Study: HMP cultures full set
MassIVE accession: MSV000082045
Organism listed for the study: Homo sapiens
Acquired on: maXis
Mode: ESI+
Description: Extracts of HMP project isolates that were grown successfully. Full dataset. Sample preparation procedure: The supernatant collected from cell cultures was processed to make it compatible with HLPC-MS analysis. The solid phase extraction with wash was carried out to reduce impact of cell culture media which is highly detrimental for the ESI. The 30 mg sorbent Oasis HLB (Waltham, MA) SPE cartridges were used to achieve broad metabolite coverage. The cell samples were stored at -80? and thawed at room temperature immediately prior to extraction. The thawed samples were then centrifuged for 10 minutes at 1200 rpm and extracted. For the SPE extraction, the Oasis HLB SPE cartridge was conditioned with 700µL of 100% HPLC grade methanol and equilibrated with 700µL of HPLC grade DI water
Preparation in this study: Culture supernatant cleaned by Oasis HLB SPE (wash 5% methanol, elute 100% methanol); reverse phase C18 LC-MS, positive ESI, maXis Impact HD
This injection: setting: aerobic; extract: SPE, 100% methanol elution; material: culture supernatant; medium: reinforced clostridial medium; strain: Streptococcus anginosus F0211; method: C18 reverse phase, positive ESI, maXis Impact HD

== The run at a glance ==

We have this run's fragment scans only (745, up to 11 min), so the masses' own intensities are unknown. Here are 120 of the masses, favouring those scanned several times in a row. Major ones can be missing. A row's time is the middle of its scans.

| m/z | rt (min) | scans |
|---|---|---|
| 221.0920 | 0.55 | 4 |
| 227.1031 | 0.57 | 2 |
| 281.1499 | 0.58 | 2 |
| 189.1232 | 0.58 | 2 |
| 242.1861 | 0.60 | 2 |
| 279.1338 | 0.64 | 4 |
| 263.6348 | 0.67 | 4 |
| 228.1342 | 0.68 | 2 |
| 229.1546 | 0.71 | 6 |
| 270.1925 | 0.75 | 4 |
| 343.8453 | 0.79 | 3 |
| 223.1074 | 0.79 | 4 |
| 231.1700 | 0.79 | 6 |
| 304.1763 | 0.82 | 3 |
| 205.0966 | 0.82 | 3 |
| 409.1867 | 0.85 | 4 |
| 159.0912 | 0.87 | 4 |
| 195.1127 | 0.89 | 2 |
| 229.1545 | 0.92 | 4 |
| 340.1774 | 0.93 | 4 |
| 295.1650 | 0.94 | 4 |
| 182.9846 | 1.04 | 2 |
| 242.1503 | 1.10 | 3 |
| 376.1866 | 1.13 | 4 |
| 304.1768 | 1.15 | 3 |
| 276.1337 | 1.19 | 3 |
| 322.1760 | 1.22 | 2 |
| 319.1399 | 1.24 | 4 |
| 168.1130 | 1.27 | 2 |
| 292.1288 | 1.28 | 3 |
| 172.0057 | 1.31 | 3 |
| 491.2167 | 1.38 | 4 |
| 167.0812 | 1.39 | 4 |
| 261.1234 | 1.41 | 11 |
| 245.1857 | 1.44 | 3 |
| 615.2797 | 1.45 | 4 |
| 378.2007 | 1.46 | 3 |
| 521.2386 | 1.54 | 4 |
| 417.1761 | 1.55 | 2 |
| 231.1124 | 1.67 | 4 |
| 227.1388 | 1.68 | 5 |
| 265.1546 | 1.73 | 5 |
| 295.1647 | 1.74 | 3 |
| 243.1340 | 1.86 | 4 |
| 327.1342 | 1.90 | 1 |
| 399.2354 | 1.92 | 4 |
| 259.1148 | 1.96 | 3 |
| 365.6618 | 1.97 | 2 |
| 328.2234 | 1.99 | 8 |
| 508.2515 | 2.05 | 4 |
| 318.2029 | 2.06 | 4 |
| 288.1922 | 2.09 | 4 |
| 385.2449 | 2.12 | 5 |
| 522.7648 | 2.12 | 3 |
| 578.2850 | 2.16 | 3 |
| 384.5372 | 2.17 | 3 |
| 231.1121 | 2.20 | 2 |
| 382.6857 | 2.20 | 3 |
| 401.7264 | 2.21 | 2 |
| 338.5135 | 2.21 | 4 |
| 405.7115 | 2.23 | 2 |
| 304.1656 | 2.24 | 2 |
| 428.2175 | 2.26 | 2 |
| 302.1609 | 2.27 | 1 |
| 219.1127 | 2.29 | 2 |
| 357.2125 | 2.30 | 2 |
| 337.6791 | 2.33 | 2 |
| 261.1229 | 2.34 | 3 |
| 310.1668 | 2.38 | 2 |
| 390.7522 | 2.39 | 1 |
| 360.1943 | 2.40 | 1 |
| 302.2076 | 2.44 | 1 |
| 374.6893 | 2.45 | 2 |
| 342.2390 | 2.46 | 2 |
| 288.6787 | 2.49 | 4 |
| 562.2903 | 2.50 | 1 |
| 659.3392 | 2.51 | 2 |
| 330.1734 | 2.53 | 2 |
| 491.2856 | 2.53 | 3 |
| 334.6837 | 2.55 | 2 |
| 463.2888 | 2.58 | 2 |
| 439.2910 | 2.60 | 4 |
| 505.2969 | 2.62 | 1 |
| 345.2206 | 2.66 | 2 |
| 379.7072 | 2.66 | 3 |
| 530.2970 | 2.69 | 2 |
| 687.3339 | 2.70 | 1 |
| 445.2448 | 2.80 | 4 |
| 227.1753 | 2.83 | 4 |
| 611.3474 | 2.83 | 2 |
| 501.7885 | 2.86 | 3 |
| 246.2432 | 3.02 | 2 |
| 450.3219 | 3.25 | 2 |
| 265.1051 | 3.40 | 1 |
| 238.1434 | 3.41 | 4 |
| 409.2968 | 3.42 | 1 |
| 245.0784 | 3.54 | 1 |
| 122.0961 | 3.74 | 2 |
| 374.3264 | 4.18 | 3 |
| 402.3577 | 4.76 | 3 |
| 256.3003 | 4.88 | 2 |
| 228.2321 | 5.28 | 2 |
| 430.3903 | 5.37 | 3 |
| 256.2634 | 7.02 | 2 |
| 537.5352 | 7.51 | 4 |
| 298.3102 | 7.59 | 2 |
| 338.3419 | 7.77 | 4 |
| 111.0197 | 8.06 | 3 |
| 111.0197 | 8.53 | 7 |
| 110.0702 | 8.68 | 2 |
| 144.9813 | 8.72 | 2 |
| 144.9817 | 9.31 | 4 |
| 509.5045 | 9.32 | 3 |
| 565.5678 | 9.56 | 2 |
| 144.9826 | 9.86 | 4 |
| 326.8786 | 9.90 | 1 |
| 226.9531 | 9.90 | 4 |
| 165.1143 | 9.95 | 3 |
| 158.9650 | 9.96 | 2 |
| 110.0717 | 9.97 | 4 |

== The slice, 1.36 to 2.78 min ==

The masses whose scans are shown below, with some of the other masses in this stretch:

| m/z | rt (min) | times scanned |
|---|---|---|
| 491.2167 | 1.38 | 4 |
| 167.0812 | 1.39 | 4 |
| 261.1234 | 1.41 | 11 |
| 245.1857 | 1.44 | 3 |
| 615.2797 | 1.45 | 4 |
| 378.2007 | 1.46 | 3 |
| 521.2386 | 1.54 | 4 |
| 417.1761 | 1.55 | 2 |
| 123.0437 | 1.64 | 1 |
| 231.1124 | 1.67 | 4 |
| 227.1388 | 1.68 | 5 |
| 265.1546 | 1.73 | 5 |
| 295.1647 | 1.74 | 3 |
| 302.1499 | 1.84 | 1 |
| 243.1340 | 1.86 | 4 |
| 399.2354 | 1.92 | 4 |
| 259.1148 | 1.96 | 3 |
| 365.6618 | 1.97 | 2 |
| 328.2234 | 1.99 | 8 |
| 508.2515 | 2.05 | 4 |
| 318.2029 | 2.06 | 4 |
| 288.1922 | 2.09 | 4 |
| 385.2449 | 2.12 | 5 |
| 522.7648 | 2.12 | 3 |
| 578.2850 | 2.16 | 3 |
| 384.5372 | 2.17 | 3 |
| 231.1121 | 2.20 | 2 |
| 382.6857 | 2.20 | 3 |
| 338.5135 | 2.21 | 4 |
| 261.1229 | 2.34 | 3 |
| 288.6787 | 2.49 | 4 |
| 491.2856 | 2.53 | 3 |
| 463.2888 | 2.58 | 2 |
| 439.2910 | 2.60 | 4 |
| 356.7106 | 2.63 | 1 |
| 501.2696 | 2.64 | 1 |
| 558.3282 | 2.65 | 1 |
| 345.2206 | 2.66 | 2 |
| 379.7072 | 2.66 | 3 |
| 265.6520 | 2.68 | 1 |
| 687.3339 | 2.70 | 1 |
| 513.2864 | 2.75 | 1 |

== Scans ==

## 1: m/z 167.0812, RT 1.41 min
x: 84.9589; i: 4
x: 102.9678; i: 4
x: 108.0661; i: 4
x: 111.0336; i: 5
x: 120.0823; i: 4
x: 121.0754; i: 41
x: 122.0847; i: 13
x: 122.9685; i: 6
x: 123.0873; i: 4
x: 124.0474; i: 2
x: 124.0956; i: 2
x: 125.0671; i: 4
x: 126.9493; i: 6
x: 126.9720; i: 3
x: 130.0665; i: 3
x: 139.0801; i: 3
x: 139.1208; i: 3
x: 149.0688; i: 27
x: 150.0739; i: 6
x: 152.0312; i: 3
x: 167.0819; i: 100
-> Composition C8H11N2O2+; not identified further. This scan alone may not settle the call.

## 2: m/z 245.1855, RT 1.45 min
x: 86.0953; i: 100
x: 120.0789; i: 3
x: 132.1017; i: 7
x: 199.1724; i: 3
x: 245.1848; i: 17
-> [M+H]+ of C12H24N2O3; probably H-Ile-Leu-OH, CCC(C)C(N)C(=O)NC(CC(C)C)C(=O)O or a near isomer. Likely class: Carboxylic acids and derivatives.
Fragment ions: 86.0953 C5H12N+; 132.1017 C6H14NO2+; 245.1848 precursor

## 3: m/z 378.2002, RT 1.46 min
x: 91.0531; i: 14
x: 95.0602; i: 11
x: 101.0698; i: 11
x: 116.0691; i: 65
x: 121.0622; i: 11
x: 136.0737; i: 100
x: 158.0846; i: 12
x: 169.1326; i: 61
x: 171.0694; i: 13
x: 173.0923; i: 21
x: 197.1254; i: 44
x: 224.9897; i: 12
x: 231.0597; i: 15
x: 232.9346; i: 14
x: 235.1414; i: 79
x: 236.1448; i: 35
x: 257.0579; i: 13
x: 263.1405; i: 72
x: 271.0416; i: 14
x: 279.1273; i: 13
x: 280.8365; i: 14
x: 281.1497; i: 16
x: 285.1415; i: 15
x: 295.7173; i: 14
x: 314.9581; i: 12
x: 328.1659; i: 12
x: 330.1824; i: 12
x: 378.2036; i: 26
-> Composition C19H28N3O5+; not identified further. Likely class: Carboxylic acids and derivatives. This scan alone may not settle the call.
Fragment ions: 91.0531 C7H7+; 95.0602 C5H7N2+; 101.0698 C4H9N2O+; 116.0691 C5H10NO2+; 121.0622 C6H7N3+•; 169.1326 C9H17N2O+; 173.0923 C7H13N2O3+; 235.1414 C13H19N2O2+; 263.1405 C17H17N3+•; 281.1497 C14H21N2O4+ (loss of C5H7NO); 285.1415 C13H21N2O5+ (loss of C6H7N); 328.1659 C18H22N3O3+; 330.1824 C18H24N3O3+ (loss of CH4O2); 378.2036 precursor

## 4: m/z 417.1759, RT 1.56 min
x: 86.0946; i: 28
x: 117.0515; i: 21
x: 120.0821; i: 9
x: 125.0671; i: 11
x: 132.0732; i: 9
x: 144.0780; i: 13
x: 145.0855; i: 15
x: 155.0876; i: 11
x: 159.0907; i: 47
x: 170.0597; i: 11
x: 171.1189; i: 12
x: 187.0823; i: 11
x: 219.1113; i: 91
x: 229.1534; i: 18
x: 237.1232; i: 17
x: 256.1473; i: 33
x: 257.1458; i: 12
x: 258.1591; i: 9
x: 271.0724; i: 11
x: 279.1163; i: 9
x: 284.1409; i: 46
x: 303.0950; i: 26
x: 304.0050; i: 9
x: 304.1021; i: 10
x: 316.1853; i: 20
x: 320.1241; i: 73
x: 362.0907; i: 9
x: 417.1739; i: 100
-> Ion formula probably C20H25N4O6+.
Fragment ions: 145.0855 C7H13O3+; 159.0907 C10H11N2+; 170.0597 C11H8NO+; 187.0823 C6H11N4O3+; 219.1113 C12H15N2O2+; 237.1232 C12H17N2O3+; 258.1591 C15H20N3O+; 284.1409 C18H20O3+•; 303.0950 C15H15N2O5+; 304.1021 C15H16N2O5+•; 320.1241 C15H18N3O5+ (loss of C5H7NO); 417.1739 precursor
Ranked candidates for C20H24N4O6 [M+H]+: O=C(O)CC(NC(=O)C(Cc1c[nH]c2ccccc12)NC(=O)C1CCCN1)C(=O)O (14%); something else (86%)

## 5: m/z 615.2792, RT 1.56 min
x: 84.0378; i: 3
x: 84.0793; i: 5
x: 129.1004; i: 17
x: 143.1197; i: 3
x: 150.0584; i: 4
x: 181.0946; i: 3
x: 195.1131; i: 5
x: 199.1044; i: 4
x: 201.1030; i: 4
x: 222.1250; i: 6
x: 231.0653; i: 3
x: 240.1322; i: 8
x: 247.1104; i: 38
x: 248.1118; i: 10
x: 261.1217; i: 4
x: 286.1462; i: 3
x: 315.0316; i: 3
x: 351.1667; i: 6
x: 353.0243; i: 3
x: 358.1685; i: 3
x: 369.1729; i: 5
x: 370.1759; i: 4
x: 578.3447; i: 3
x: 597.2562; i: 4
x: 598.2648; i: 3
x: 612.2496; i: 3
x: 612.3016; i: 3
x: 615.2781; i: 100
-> Likely formula C26H42N6O9S ([M+H]+, ion C26H43N6O9S+). Likely class: Polypeptides. This scan alone may not settle the call.
Fragment ions: 84.0793 C5H10N+; 150.0584 C5H12NO2S+; 195.1131 C10H15N2O2+; 199.1044 C4H15N4O5+; 240.1322 C11H18N3O3+; 261.1217 C14H17N2O3+; 615.2781 precursor

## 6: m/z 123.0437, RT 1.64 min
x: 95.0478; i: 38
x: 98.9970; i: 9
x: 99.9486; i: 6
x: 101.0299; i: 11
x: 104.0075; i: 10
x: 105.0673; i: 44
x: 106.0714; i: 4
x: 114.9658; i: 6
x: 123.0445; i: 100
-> Likely formula C7H6O2 ([M+H]+, ion C7H7O2+).

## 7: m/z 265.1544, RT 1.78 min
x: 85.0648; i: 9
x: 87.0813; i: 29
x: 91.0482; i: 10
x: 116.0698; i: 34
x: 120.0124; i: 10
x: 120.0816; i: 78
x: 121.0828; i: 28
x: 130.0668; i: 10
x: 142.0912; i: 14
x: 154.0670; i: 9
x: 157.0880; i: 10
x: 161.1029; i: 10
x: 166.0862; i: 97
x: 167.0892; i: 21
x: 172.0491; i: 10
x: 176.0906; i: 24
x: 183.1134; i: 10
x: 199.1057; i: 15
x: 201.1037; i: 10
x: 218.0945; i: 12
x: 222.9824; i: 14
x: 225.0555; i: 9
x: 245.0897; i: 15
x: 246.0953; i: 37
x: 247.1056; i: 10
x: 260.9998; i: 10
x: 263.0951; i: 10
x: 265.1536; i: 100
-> Likely formula C14H20N2O3 ([M+H]+, ion C14H21N2O3+).

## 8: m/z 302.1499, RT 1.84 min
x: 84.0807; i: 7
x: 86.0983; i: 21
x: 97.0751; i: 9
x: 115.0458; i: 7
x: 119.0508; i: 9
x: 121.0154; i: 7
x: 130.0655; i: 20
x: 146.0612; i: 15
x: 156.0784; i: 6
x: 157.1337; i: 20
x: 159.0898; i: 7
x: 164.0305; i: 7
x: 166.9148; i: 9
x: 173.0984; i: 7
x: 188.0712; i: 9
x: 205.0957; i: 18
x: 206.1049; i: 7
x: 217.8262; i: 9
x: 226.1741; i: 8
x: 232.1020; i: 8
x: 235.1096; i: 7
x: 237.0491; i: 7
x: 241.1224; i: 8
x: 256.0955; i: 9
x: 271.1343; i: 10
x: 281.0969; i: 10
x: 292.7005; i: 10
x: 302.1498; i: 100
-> Ion formula probably C16H20N3O3+.

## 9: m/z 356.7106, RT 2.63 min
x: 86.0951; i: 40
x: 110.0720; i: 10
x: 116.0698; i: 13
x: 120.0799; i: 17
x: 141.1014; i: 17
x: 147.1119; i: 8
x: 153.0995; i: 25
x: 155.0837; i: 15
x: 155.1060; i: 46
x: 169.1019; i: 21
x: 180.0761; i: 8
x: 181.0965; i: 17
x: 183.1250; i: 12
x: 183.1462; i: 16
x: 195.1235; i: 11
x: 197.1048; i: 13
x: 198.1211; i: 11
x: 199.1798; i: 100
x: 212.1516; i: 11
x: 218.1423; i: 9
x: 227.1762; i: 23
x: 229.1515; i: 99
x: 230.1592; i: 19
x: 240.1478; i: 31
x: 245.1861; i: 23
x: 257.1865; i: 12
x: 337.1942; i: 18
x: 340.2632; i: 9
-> By mass alone: 147.1119 C6H15N2O2+, 116.0698 C5H10NO2+, 86.0951 C5H12N+. Formula: undetermined. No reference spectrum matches.

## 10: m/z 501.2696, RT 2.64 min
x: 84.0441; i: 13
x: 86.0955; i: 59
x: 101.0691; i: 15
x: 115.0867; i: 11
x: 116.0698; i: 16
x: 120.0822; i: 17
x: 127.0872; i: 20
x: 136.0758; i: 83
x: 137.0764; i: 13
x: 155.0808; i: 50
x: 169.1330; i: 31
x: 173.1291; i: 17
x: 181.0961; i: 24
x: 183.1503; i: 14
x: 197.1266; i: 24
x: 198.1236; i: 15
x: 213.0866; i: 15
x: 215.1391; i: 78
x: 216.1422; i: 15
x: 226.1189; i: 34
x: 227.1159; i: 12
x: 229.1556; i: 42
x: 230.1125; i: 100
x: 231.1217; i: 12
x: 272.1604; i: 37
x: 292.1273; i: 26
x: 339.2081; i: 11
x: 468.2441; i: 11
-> Ion formula probably C26H37N4O6+. This spectrum alone may not be enough to confirm it.
Fragment ions: 84.0441 C4H6NO+; 86.0955 C5H12N+; 115.0867 C5H11N2O+; 116.0698 C5H10NO2+; 127.0872 C6H11N2O+; 136.0758 C8H10NO+; 155.0808 C7H11N2O2+; 169.1330 C9H17N2O+; 173.1291 C8H17N2O2+; 181.0961 C9H13N2O2+; 197.1266 C10H17N2O2+; 198.1236 C9H16N3O2+; 213.0866 C9H13N2O4+; 215.1391 C10H19N2O3+; 227.1159 C14H15N2O+; 229.1556 C14H19N3+•; 230.1125 C9H16N3O4+; 272.1604 C12H22N3O4+; 292.1273 C14H18N3O4+
Ranked candidates for C26H36N4O6 [M+H]+: CCC(C)C(NC(=O)C1CCCN1C(=O)C(Cc1ccccc1)NC(=O)C1CCCN1C=O)C(=O)O (in silico) (9%); CC(C)CC(NC(=O)C1CCCN1C(=O)C(Cc1ccccc1)NC(=O)C1CCCN1C=O)C(=O)O (in silico) (4%); something else (87%)

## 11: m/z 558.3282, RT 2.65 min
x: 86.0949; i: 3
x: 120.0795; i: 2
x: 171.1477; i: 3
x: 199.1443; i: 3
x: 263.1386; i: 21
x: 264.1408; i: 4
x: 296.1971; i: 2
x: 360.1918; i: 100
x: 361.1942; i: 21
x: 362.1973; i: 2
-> [M+H]+ of C29H43N5O6; probably CC(C)C(N)C(=O)NC(C(=O)N1CCCC1C(=O)N1CCCC1C(=O)NC(Cc1ccccc1)C(=O)O)C(C)C or a near isomer. Likely class: Polypeptides.
Fragment ions: 263.1386 C14H19N2O3+; 360.1918 C19H26N3O4+

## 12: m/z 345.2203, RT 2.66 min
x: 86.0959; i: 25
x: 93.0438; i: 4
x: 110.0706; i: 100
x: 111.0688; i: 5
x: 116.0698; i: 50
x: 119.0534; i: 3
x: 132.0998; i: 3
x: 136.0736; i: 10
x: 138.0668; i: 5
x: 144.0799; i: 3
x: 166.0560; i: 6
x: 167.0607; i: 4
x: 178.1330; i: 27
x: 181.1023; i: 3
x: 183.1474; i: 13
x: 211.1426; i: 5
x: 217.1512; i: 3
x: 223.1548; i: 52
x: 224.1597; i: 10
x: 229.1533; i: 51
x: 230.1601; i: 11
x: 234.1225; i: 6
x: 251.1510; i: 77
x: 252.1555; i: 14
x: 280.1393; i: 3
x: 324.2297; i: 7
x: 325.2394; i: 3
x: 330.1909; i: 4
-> Reads as magnesium adduct ion (MgC13H34N2O5Na+).

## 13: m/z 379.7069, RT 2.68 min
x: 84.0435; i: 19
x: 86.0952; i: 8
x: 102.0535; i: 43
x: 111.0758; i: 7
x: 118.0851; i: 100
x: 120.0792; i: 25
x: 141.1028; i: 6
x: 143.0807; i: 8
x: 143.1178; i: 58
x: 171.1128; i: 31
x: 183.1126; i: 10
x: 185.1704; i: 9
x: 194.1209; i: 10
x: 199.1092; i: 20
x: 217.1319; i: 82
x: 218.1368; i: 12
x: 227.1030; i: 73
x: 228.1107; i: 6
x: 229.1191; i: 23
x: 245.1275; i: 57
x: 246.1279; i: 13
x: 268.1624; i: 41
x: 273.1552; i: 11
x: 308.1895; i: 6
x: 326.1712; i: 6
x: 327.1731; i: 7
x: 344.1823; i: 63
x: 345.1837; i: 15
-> By mass alone: 141.1028 C7H13N2O+, 118.0851 C5H12NO2+, 102.0535 C4H8NO2+, 86.0952 C5H12N+. Formula: undetermined. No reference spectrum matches.

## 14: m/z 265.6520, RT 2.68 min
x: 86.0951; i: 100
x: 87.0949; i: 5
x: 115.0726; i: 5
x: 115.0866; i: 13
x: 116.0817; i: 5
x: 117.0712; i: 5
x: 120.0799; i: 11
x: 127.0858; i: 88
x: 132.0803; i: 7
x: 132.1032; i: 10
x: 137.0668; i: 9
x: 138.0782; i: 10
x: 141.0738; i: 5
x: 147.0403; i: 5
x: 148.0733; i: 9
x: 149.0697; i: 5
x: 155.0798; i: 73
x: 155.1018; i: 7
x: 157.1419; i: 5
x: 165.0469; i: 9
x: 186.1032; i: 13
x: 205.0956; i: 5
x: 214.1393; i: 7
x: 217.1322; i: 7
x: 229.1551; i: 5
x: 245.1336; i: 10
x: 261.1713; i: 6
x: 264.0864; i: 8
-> Formula: undetermined. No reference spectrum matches.

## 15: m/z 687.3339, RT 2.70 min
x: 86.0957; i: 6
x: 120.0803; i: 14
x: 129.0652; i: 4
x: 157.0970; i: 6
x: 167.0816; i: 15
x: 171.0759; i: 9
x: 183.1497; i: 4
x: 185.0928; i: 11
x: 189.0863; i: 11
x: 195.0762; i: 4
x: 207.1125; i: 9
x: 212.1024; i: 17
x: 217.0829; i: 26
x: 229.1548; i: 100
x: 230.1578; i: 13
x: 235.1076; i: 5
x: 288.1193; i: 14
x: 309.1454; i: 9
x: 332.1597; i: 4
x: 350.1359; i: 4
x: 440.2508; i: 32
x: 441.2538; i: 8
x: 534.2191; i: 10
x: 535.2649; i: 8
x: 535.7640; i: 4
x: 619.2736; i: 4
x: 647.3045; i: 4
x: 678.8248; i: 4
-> By mass alone: 86.0957 C5H12N+. Formula: undetermined. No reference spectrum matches.

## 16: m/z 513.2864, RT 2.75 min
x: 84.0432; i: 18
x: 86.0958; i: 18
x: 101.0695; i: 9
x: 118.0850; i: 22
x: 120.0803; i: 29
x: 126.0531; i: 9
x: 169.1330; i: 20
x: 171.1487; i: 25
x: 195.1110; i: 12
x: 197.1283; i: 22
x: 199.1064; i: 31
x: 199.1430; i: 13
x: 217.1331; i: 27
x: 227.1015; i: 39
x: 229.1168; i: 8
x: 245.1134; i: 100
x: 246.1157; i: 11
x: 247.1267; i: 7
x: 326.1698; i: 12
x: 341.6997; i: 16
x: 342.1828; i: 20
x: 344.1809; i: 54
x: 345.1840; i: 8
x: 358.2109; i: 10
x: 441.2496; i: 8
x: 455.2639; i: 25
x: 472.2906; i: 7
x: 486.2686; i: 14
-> By mass alone: 118.0850 C5H12NO2+, 101.0695 C4H9N2O+, 86.0958 C5H12N+. Formula: undetermined. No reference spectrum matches.

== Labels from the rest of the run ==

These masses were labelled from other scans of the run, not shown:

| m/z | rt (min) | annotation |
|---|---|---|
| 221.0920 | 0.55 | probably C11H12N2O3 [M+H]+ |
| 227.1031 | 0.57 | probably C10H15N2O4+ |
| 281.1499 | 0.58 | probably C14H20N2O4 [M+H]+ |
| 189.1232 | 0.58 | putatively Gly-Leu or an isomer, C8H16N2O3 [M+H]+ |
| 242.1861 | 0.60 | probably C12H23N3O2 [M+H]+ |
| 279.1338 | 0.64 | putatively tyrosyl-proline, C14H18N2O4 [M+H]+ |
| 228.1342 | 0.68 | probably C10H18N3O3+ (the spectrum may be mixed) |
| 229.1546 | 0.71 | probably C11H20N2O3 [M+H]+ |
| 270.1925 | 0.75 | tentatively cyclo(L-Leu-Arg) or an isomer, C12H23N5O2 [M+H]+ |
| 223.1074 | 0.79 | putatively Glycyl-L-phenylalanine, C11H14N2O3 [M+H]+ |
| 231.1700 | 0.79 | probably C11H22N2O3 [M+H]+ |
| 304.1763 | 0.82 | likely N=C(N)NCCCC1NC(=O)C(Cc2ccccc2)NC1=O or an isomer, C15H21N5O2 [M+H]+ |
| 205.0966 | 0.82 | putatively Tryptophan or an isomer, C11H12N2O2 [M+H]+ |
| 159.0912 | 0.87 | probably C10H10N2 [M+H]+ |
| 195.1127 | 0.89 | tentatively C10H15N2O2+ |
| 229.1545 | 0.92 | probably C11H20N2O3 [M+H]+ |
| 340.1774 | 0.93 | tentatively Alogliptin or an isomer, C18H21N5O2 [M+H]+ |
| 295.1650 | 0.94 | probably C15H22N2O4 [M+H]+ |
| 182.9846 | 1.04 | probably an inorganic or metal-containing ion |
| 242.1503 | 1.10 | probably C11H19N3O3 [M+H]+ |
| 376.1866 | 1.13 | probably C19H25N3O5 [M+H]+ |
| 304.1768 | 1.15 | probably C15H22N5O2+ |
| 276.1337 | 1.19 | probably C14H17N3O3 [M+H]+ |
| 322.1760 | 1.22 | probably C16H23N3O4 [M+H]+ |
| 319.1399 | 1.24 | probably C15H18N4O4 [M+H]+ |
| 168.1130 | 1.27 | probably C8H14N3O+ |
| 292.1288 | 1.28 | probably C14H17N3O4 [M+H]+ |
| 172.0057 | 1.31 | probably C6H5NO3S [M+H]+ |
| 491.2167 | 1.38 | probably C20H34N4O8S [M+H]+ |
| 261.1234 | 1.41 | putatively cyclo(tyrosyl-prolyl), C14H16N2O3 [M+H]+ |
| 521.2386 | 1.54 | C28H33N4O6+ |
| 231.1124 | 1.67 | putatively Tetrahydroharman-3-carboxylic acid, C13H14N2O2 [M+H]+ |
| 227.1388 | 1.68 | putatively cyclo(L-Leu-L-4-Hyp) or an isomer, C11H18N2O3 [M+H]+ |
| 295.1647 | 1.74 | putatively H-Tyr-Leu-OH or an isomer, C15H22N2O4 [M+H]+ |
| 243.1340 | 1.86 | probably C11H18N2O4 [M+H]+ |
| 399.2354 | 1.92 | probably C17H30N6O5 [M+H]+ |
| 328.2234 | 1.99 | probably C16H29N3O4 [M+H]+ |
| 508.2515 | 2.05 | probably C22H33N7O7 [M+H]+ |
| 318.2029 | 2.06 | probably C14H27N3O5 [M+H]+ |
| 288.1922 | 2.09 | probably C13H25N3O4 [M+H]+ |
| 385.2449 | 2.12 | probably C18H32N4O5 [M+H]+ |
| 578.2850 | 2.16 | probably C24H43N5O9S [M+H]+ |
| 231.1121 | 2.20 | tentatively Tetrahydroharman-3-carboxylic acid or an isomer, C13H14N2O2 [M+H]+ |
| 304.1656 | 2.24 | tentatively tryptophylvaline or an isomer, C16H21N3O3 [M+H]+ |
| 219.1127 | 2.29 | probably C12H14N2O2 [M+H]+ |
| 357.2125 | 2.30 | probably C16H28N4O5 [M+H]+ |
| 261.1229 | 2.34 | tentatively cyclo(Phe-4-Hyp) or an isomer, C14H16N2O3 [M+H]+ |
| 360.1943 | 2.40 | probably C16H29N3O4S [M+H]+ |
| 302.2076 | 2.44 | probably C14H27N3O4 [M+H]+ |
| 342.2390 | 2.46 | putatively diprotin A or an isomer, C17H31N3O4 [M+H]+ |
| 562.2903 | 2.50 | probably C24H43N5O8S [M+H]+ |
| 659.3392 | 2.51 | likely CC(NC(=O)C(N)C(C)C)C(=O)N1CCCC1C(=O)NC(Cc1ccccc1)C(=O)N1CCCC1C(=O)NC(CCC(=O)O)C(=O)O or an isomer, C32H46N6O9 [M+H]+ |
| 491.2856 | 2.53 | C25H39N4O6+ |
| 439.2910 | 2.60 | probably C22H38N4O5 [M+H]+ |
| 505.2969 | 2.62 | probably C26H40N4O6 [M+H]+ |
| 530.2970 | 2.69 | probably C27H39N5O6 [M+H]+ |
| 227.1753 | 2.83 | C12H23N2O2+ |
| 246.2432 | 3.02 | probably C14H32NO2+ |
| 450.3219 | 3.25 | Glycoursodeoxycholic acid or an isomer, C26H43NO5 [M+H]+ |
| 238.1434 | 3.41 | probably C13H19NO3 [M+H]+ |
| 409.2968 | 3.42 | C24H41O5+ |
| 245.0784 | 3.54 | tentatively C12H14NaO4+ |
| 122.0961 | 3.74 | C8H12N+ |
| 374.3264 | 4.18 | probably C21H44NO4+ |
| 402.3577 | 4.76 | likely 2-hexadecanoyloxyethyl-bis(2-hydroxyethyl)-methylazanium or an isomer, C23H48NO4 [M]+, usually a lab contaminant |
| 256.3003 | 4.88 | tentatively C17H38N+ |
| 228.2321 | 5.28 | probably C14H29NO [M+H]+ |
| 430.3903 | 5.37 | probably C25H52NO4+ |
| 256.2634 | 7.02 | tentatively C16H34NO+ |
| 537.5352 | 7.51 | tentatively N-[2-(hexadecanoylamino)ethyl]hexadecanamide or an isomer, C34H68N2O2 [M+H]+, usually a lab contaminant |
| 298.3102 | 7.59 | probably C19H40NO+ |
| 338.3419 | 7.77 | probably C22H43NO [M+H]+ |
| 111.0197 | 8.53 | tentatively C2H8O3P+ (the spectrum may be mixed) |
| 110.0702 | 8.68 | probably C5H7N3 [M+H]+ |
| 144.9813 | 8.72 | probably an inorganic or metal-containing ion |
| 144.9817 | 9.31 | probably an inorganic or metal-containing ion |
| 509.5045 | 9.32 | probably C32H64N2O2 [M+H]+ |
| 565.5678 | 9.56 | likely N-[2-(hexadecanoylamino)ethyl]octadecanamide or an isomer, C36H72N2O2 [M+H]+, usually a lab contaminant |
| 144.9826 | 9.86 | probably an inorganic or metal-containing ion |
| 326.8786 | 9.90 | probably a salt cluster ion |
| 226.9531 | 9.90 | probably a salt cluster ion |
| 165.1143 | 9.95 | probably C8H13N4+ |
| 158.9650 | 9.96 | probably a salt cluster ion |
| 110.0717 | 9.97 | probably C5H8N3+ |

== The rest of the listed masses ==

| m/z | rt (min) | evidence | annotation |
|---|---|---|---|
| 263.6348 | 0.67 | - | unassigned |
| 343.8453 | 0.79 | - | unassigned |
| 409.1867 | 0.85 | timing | probably [2M+H]+ of the molecule that gives 205.0966 (putatively Tryptophan or an isomer) |
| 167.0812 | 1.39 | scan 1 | probably C8H11N2O2+ |
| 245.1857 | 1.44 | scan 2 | likely H-Ile-Leu-OH or an isomer, C12H24N2O3 [M+H]+ |
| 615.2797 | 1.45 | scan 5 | probably C26H42N6O9S [M+H]+ |
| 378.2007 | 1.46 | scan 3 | probably C19H28N3O5+ |
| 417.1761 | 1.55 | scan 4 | tentatively C20H25N4O6+ |
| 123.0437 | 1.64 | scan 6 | probably C7H6O2 [M+H]+ |
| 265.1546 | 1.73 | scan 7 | probably C14H20N2O3 [M+H]+ |
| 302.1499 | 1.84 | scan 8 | tentatively C16H20N3O3+ |
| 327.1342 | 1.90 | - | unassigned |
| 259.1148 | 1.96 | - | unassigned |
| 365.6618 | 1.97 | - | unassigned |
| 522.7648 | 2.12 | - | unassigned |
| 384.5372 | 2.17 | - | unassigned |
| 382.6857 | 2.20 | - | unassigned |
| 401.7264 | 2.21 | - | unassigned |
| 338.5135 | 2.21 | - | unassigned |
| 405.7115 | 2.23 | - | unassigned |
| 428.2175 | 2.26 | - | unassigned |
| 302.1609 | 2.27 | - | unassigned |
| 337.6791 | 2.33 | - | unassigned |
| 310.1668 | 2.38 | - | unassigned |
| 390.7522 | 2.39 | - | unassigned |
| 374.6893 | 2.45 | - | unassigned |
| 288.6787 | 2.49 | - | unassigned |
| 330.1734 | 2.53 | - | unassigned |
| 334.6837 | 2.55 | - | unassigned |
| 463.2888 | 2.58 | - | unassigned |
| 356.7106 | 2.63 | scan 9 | unassigned |
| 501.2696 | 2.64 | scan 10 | tentatively C26H37N4O6+ |
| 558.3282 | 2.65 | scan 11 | likely CC(C)C(N)C(=O)NC(C(=O)N1CCCC1C(=O)N1CCCC1C(=O)NC(Cc1ccccc1)C(=O)O)C(C)C or an isomer, C29H43N5O6 [M+H]+ |
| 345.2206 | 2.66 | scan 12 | probably a magnesium adduct ion |
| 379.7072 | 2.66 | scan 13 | unassigned |
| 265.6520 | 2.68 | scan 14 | unassigned |
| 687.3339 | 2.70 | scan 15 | unassigned |
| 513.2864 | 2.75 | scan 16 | unassigned |
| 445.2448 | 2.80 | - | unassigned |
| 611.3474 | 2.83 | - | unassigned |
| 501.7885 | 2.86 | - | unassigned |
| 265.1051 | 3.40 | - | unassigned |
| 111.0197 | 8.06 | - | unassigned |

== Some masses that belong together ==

- At 0.82 min, 2 masses probably come from one molecule, putatively Tryptophan or an isomer (C11H12N2O2): 205.0966 [M+H]+ and 409.1867 [2M+H]+.